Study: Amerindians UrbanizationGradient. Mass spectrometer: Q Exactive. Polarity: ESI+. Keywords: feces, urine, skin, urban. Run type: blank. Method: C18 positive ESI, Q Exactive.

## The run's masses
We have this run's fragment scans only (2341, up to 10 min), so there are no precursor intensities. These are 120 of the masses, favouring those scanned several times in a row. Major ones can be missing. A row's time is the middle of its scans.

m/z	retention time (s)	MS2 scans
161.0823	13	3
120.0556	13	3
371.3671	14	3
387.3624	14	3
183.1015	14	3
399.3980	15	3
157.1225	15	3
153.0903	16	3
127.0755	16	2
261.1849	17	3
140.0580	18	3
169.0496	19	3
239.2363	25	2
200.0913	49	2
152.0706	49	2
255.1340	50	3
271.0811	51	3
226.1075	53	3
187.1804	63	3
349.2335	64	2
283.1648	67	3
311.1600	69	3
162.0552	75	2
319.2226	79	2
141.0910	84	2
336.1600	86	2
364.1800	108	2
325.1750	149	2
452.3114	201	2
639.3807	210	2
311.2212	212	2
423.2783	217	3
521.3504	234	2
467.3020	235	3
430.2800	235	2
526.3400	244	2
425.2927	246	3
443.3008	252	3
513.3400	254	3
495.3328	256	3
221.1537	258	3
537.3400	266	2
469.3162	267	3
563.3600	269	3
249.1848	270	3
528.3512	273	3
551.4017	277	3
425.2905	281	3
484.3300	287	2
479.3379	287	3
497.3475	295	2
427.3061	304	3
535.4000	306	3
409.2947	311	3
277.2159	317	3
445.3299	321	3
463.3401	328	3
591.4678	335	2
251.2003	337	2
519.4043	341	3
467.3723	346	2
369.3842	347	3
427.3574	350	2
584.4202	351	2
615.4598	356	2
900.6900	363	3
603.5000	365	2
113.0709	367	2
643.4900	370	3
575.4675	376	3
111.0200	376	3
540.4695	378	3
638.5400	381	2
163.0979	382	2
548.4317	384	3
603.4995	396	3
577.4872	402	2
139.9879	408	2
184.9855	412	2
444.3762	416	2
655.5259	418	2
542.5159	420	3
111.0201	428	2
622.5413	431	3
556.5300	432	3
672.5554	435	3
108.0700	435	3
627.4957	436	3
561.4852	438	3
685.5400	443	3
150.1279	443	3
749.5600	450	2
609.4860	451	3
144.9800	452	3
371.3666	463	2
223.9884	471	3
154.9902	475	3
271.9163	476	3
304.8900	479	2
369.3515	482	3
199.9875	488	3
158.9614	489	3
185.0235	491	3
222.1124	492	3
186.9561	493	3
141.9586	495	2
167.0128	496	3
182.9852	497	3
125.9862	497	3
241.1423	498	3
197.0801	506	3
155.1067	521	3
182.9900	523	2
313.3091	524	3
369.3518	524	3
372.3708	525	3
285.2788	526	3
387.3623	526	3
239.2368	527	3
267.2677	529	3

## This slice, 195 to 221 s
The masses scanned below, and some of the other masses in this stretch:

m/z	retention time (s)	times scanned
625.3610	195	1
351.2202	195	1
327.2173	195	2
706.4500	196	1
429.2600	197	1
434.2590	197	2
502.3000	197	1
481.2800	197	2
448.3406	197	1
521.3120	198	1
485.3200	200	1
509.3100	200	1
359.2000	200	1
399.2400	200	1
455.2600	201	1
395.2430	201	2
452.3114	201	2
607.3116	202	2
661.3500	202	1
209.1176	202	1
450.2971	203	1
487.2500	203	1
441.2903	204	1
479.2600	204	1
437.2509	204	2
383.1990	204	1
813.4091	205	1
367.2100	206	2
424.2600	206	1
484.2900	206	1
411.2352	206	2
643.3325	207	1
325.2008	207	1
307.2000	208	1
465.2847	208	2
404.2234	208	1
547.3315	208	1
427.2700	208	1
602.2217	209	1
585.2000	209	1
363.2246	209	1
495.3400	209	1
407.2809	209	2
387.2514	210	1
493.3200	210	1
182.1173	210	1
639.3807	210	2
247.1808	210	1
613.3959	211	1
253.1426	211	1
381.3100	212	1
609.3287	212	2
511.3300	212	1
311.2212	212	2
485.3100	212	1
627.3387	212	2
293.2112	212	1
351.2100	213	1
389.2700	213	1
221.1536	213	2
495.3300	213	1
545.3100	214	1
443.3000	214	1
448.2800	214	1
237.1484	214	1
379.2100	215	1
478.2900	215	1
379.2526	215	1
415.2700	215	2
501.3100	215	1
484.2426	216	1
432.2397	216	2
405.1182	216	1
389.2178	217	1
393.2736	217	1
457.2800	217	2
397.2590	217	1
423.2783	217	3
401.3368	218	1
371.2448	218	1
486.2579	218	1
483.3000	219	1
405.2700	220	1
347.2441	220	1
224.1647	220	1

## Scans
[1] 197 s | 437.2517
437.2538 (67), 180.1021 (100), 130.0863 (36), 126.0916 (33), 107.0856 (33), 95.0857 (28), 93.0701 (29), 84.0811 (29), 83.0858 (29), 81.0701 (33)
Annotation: Tentative composition C20H33N6O5+. This spectrum alone may not be enough to confirm it.
Assigned peaks: 437.2538: precursor; 180.1021: C10H14NO2+; 130.0863: C6H12NO2+; 126.0916: C7H12NO+; 107.0856: C8H11+; 95.0857: C7H11+; 93.0701: C7H9+; 84.0811: C5H10N+; 83.0858: C6H11+; 81.0701: C6H9+

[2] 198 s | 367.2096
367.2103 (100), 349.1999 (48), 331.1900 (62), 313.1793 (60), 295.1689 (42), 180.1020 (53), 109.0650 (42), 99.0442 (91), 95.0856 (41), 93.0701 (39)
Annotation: Neutral losses: H2O to 349.1999, 2 H2O to 331.1900, 3 H2O to 313.1793. Fragments with one fitting formula: 95.0856 C7H11+, 93.0701 C7H9+. Formula: undetermined. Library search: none.

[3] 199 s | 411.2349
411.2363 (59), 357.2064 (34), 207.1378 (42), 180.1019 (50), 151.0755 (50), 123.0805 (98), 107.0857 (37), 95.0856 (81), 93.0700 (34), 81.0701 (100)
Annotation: Fragments with one fitting formula: 107.0857 C8H11+, 95.0856 C7H11+, 93.0700 C7H9+, 81.0701 C6H9+. Candidate ion formulas, none certain: C17H35N2O9+, score 0.23. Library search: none.

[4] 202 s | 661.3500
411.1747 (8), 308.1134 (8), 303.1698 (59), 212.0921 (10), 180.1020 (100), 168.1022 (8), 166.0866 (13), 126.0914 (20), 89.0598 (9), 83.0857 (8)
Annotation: Tentative composition C33H49N4O10+.
Assigned peaks: 308.1134: C15H18NO6+; 303.1698: C17H23N2O3+; 212.0921: C10H14NO4+; 180.1020: C10H14NO2+; 168.1022: C9H14NO2+; 166.0866: C9H12NO2+; 126.0914: C7H12NO+; 89.0598: C4H9O2+; 83.0857: C6H11+

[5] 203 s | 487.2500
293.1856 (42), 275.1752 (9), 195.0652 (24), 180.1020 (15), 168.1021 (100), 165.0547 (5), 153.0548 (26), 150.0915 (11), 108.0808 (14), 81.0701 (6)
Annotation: Fragments with one fitting formula: 108.0808 C7H10N+, 81.0701 C6H9+. Candidate ion formulas, none certain: C19H39N2O12+, score 0.16. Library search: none.

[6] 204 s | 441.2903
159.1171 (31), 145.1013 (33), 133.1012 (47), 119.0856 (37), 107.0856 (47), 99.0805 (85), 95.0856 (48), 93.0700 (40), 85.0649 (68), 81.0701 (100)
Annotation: Fragments with one fitting formula: 159.1171 C12H15+, 145.1013 C11H13+, 119.0856 C9H11+, 107.0856 C8H11+, 95.0856 C7H11+, 93.0700 C7H9+, 81.0701 C6H9+. Candidate ion formulas, none certain: C30H37N2O+, score 0.23. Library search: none.

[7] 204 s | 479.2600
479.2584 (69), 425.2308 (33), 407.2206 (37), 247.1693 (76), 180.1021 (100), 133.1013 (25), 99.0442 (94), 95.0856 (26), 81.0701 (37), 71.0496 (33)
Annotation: Neutral losses: 3 H2O to 425.2308. Candidate ion formulas, none certain: C21H39N2O10+, score 0.54. Top candidate: [M+H]+ of C21H38N2O10. Assuming C21H39N2O10+: assigned ions: 425.2308 C21H33N2O7+, 407.2206 C21H31N2O6+, 247.1693 C16H23O2+, 180.1021 C10H14NO2+, 99.0442 C5H7O2+, 95.0856 C7H11+, 81.0701 C6H9+, 71.0496 C4H7O+. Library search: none.

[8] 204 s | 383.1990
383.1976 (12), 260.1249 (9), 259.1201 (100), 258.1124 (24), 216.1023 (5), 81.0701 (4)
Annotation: Tentative composition C22H27N2O4+.
Assigned peaks: 383.1976: precursor; 259.1201: C15H17NO3+•; 258.1124: C15H16NO3+ (C7H11NO lost); 216.1023: C13H14NO2+ (C9H13NO2 lost)

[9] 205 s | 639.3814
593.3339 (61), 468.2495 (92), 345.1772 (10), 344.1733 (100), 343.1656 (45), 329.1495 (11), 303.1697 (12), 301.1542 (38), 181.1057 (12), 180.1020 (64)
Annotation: Formula: undetermined. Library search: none.

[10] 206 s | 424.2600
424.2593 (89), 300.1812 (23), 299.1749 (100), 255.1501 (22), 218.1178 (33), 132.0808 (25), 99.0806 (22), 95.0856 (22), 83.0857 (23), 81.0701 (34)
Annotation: Candidate ion formulas, none certain: C25H34N3O3+, score 0.51. Top candidate: [M+H]+ of C25H33N3O3. Assuming C25H34N3O3+: assigned product ions: 299.1749 C18H23N2O2+, 255.1501 C16H19N2O+, 218.1178 C13H16NO2+, 132.0808 C9H10N+, 99.0806 C6H11O+, 95.0856 C7H11+, 83.0857 C6H11+, 81.0701 C6H9+. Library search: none.

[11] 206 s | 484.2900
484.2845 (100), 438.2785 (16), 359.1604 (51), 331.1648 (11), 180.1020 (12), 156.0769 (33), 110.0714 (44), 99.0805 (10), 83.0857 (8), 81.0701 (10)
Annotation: Fragments with one fitting formula: 83.0857 C6H11+, 81.0701 C6H9+. Formula: undetermined. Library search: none.

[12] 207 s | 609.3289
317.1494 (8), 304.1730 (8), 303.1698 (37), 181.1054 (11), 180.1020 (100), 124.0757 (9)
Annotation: Tentative composition C33H45N4O7+. Class: Tetrapyrroles and derivatives.
Assigned peaks: 317.1494: C17H21N2O4+; 303.1698: C17H23N2O3+; 180.1020: C10H14NO2+; 124.0757: C7H10NO+

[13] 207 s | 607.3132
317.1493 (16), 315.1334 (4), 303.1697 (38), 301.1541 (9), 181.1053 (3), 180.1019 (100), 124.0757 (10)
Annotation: Tentative composition C33H43N4O7+. Class: Tetrapyrroles and derivatives.
Assigned peaks: 317.1493: C17H21N2O4+; 315.1334: C17H19N2O4+; 303.1697: C17H23N2O3+; 301.1541: C17H21N2O3+; 180.1019: C10H14NO2+; 124.0757: C7H10NO+

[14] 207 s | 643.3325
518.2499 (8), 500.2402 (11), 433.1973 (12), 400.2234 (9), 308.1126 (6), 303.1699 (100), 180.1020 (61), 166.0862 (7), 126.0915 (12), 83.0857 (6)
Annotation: Likely formula C33H46N4O9 ([M+H]+, ion C33H47N4O9+).
Assigned peaks: 518.2499: C26H36N3O8+ (C7H11NO lost); 500.2402: C26H34N3O7+ (C7H13NO2 lost); 433.1973: C22H29N2O7+; 400.2234: C22H30N3O4+; 308.1126: C15H18NO6+; 303.1699: C17H23N2O3+; 180.1020: C10H14NO2+; 166.0862: C9H12NO2+; 126.0915: C7H12NO+; 83.0857: C6H11+

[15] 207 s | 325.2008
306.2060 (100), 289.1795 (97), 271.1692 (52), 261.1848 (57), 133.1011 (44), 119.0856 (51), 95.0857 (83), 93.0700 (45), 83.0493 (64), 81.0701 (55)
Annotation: Neutral losses: 2 H2O to 289.1795, 3 H2O to 271.1692, CH2O2 + H2O to 261.1848. Fragments with one fitting formula: 119.0856 C9H11+, 95.0857 C7H11+, 93.0700 C7H9+, 81.0701 C6H9+. Formula: undetermined. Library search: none.

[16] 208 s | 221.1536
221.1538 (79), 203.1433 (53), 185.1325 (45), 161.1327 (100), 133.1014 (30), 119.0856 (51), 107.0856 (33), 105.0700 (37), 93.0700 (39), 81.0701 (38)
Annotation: Neutral losses: H2O to 203.1433, 2 H2O to 185.1325, C2H4O2 to 161.1327. Fragments with one fitting formula: 161.1327 C12H17+, 119.0856 C9H11+, 107.0856 C8H11+, 105.0700 C8H9+, 93.0700 C7H9+, 81.0701 C6H9+. Formula: undetermined. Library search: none.

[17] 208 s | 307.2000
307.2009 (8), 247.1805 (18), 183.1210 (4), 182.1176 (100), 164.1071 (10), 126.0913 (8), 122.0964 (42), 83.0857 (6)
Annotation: Tentative composition C17H27N2O3+.
Assigned peaks: 307.2009: precursor; 247.1805: C15H23N2O+ (C2H4O2 lost); 182.1176: C10H16NO2+ (C7H11NO lost); 164.1071: C10H14NO+ (C7H13NO2 lost); 126.0913: C7H12NO+ (C10H15NO2 lost); 122.0964: C8H12N+ (C9H15NO3 lost); 83.0857: C6H11+

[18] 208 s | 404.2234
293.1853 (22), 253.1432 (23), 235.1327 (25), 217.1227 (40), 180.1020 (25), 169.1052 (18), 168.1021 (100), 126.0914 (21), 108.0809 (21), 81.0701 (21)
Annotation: Fragments with one fitting formula: 108.0809 C7H10N+, 81.0701 C6H9+. Formula: undetermined. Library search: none.

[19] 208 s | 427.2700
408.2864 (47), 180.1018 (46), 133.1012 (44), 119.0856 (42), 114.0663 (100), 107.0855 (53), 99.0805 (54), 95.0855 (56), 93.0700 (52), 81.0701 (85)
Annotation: Fragments with one fitting formula: 119.0856 C9H11+, 107.0855 C8H11+, 95.0855 C7H11+, 93.0700 C7H9+, 81.0701 C6H9+. Formula: undetermined. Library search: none.

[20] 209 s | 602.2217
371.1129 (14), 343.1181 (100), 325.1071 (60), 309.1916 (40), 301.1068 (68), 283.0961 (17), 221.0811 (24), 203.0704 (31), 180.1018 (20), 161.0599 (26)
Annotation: Likely formula C30H32O12 ([M+NH4]+, ion C30H36NO12+).
Assigned peaks: 371.1129: C20H19O7+; 343.1181: C19H19O6+; 325.1071: C19H17O5+; 301.1068: C17H17O5+; 283.0961: C17H15O4+; 221.0811: C12H13O4+; 203.0704: C12H11O3+; 180.1018: C10H14NO2+; 161.0599: C10H9O2+

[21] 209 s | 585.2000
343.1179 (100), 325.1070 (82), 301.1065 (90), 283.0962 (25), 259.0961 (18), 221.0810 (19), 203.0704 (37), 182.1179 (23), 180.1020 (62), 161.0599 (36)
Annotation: Formula: undetermined. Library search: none.

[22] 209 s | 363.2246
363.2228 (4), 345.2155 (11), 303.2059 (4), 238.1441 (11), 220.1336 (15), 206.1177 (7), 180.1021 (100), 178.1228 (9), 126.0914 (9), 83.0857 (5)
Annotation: Neutral losses: H2O to 345.2155. Candidate ion formulas, none certain: C15H31N4O6+, score 0.56. Top candidate: [M+H]+ of C15H30N4O6. Assuming C15H31N4O6+: assigned product ions: 345.2155 C15H29N4O5+, 238.1441 C13H20NO3+, 220.1336 C13H18NO2+, 206.1177 C12H16NO2+, 180.1021 C10H14NO2+, 178.1228 C11H16NO+, 126.0914 C7H12NO+, 83.0857 C6H11+. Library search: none.

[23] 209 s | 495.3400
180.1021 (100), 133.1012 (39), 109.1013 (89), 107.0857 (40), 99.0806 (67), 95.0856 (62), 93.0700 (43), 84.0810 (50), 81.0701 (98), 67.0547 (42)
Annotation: Fragments with one fitting formula: 109.1013 C8H13+, 107.0857 C8H11+, 95.0856 C7H11+, 93.0700 C7H9+, 84.0810 C5H10N+, 81.0701 C6H9+, 67.0547 C5H7+. Formula: undetermined. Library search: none. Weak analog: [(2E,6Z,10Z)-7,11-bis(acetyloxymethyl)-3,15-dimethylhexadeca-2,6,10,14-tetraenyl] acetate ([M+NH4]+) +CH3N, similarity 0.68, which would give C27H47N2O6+.

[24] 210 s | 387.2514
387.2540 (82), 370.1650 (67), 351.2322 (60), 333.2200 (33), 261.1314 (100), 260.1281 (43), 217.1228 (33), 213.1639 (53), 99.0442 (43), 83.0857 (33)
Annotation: The ion is C24H35O4+. Class: Steroids and steroid derivatives.
Assigned peaks: 387.2540: precursor; 351.2322: C24H31O2+ (2 H2O lost); 333.2200: C24H29O+ (3 H2O lost); 217.1228: C14H17O2+ (C10H18O2 lost); 213.1639: C16H21+ (C8H14O4 lost); 99.0442: C5H7O2+; 83.0857: C6H11+

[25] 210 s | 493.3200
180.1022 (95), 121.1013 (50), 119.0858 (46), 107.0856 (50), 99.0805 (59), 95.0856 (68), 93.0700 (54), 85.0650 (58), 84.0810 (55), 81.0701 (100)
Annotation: Fragments with one fitting formula: 119.0858 C9H11+, 107.0856 C8H11+, 95.0856 C7H11+, 93.0700 C7H9+, 84.0810 C5H10N+, 81.0701 C6H9+. Formula: undetermined. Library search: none.

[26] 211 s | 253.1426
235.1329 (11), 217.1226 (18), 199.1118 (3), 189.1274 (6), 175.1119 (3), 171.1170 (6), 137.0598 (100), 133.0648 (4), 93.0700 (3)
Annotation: The ion is C14H21O4+.
Assigned peaks: 235.1329: C14H19O3+ (H2O lost); 217.1226: C14H17O2+ (2 H2O lost); 189.1274: C13H17O+ (CH2O2 + H2O lost); 171.1170: C13H15+; 137.0598: C8H9O2+ (C6H12O2 lost)

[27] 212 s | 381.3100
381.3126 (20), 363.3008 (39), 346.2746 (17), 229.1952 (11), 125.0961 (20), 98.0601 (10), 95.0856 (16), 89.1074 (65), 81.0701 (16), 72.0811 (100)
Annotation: Likely formula C22H40N2O3 ([M+H]+, ion C22H41N2O3+).
Assigned peaks: 381.3126: precursor; 363.3008: C22H39N2O2+ (H2O lost); 346.2746: C22H36NO2+ (H2O + NH3 lost); 125.0961: C8H13O+; 98.0601: C5H8NO+; 95.0856: C7H11+; 89.1074: C4H13N2+; 81.0701: C6H9+; 72.0811: C4H10N+
Possible structures for C22H40N2O3 [M+H]+ (probability): CCCCCC(O)C=CC1CCC(=O)C1CCCCC(=O)NCCCCN (in silico) 0.11; none of these 0.89

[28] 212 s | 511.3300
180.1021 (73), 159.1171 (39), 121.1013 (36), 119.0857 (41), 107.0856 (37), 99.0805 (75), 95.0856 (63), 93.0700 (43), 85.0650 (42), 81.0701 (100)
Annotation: Fragments with one fitting formula: 159.1171 C12H15+, 119.0857 C9H11+, 107.0856 C8H11+, 95.0856 C7H11+, 93.0700 C7H9+, 81.0701 C6H9+. Formula: undetermined. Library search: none.

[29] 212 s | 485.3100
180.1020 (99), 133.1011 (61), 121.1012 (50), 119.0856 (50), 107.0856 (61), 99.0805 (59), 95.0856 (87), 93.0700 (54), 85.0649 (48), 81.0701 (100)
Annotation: Fragments with one fitting formula: 119.0856 C9H11+, 107.0856 C8H11+, 95.0856 C7H11+, 93.0700 C7H9+, 81.0701 C6H9+. Formula: undetermined. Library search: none.

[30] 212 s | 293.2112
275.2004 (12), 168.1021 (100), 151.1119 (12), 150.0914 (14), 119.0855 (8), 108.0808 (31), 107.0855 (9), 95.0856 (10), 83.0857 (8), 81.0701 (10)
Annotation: The ion is C18H29O3+. Some main peaks are unassigned, so the spectrum may be mixed.

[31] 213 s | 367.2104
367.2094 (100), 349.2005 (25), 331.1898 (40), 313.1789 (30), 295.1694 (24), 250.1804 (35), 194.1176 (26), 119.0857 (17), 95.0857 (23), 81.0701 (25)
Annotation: Neutral losses: H2O to 349.2005, 2 H2O to 331.1898, 3 H2O to 313.1789. Fragments with one fitting formula: 119.0857 C9H11+, 95.0857 C7H11+, 81.0701 C6H9+. Formula: undetermined. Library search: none.

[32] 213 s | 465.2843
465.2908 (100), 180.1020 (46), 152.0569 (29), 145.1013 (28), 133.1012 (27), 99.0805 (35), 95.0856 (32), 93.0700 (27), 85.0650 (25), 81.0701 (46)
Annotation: Fragments with one fitting formula: 145.1013 C11H13+, 95.0856 C7H11+, 93.0700 C7H9+, 81.0701 C6H9+. Formula: undetermined. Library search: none.

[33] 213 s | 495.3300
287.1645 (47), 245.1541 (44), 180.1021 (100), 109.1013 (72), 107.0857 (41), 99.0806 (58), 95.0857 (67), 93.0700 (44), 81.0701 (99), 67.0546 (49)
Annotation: Fragments with one fitting formula: 109.1013 C8H13+, 107.0857 C8H11+, 95.0857 C7H11+, 93.0700 C7H9+, 81.0701 C6H9+, 67.0546 C5H7+. Formula: undetermined. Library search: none.

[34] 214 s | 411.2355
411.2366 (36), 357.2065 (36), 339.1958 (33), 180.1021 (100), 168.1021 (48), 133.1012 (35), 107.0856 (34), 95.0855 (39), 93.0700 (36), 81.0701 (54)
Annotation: Fragments with one fitting formula: 107.0856 C8H11+, 95.0855 C7H11+, 93.0700 C7H9+, 81.0701 C6H9+. Formula: undetermined. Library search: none.

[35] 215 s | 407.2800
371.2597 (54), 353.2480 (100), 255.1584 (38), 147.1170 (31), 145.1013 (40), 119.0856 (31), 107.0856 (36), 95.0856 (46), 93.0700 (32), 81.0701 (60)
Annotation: Neutral losses: 2 H2O to 371.2597, 3 H2O to 353.2480. Fragments with one fitting formula: 145.1013 C11H13+, 119.0856 C9H11+, 107.0856 C8H11+, 95.0856 C7H11+, 93.0700 C7H9+, 81.0701 C6H9+. Formula: undetermined. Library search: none.

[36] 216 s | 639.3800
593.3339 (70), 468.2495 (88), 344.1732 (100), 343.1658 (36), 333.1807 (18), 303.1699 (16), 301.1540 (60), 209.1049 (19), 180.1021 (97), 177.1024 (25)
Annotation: Formula: undetermined. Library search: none.

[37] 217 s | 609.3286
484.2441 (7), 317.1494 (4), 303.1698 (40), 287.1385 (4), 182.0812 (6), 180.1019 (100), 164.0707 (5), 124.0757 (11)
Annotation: Likely formula C33H44N4O7 ([M+H]+, ion C33H45N4O7+). Class: Tetrapyrroles and derivatives.
Assigned peaks: 484.2441: C26H34N3O6+ (C7H11NO lost); 303.1698: C17H23N2O3+; 287.1385: C16H19N2O3+; 182.0812: C9H12NO3+; 180.1019: C10H14NO2+; 164.0707: C9H10NO2+; 124.0757: C7H10NO+

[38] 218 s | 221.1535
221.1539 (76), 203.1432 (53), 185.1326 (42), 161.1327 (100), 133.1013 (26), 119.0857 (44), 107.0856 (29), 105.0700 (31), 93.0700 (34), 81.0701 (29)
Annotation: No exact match. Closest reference: Walleminone, C=C1CC(O)C(O)C(C)C(=O)CC2C1CC2(C)C ([M+H-H2O]+ 235.1693), shifted by -14.0157 (-CH2). 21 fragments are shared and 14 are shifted. Ion formula C14H21O2+. The formula is firmer than the structure.
Assigned peaks: 221.1539: precursor; 203.1432: C14H19O+ (H2O lost); 185.1326: C14H17+ (2 H2O lost); 161.1327: C12H17+ (C2H4O2 lost); 119.0857: C9H11+ (C5H10O2 lost); 107.0856: C8H11+ (C6H10O2 lost); 105.0700: C8H9+ (C6H12O2 lost); 93.0700: C7H9+ (C7H12O2 lost); 81.0701: C6H9+ (C8H12O2 lost)

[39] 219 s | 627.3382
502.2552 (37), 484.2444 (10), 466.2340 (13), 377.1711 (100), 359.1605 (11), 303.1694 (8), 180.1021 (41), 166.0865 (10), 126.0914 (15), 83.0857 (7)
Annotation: Likely formula C33H46N4O8 ([M+H]+, ion C33H47N4O8+). Class: Tetrapyrroles and derivatives.
Assigned peaks: 502.2552: C26H36N3O7+ (C7H11NO lost); 484.2444: C26H34N3O6+ (C7H13NO2 lost); 466.2340: C26H32N3O5+ (C7H15NO3 lost); 377.1711: C19H25N2O6+; 359.1605: C19H23N2O5+; 303.1694: C17H23N2O3+; 180.1021: C10H14NO2+; 166.0865: C9H12NO2+; 126.0914: C7H12NO+; 83.0857: C6H11+

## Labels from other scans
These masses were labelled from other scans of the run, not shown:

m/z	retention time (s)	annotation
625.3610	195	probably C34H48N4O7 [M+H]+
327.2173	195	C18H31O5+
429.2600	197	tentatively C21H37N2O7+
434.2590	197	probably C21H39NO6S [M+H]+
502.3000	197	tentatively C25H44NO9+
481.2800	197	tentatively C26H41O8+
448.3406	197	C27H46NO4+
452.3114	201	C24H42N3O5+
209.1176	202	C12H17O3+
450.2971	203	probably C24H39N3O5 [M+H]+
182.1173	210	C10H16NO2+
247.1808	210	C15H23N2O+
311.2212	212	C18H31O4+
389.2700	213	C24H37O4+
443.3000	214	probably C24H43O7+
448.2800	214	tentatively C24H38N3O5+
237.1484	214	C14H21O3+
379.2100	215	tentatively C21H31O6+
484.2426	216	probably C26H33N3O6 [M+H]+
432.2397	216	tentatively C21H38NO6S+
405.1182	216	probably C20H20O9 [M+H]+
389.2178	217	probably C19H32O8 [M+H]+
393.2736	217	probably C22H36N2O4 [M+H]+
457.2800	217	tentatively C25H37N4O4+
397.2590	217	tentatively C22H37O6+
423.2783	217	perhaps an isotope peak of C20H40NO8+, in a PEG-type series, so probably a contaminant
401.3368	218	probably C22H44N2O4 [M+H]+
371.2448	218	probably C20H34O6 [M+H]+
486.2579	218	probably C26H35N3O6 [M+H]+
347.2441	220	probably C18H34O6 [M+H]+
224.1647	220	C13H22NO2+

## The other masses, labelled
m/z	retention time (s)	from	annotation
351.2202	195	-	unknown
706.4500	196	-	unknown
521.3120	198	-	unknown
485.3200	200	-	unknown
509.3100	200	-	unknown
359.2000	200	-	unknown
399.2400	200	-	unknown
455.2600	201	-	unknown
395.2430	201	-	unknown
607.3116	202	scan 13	tentatively C33H43N4O7+
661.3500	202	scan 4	tentatively C33H49N4O10+
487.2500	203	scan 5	unknown
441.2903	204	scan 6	unknown
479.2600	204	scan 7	unknown
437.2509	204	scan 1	tentatively C20H33N6O5+
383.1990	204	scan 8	tentatively C22H27N2O4+
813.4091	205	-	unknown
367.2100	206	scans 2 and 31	unknown
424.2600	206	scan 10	unknown
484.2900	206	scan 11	unknown
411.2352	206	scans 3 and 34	unknown
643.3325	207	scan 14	probably C33H46N4O9 [M+H]+
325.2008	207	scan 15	unknown
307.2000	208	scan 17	tentatively C17H27N2O3+
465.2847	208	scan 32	unknown
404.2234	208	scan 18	unknown
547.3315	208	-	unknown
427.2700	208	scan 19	unknown
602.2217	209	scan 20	probably C30H32O12 [M+NH4]+
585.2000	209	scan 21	unknown
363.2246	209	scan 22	unknown
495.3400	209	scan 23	unknown
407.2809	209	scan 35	unknown
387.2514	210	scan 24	C24H35O4+
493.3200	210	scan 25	unknown
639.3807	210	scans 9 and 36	unknown
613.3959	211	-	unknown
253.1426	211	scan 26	C14H21O4+
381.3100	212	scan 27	probably C22H40N2O3 [M+H]+
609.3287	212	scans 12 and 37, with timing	probably [M+H-H2O]+ of the molecule that gives 627.3387 (C33H46N4O8)
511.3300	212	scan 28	unknown
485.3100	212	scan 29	unknown
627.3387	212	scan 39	probably C33H46N4O8 [M+H]+
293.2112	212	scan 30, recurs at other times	probably C18H29O3+ (the spectrum may be mixed) (perhaps background, or a peak's tail)
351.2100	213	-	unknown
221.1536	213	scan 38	C14H21O2+
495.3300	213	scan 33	unknown
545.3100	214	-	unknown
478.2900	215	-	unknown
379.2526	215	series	probably a PEG-type polymer or detergent, in a series 44.026 Da apart in neutral mass
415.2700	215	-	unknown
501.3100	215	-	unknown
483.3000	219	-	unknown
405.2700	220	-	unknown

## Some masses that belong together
- At 212 s, 2 masses probably come from one molecule, C33H46N4O8: 627.3387 [M+H]+ and 609.3287 [M+H-H2O]+.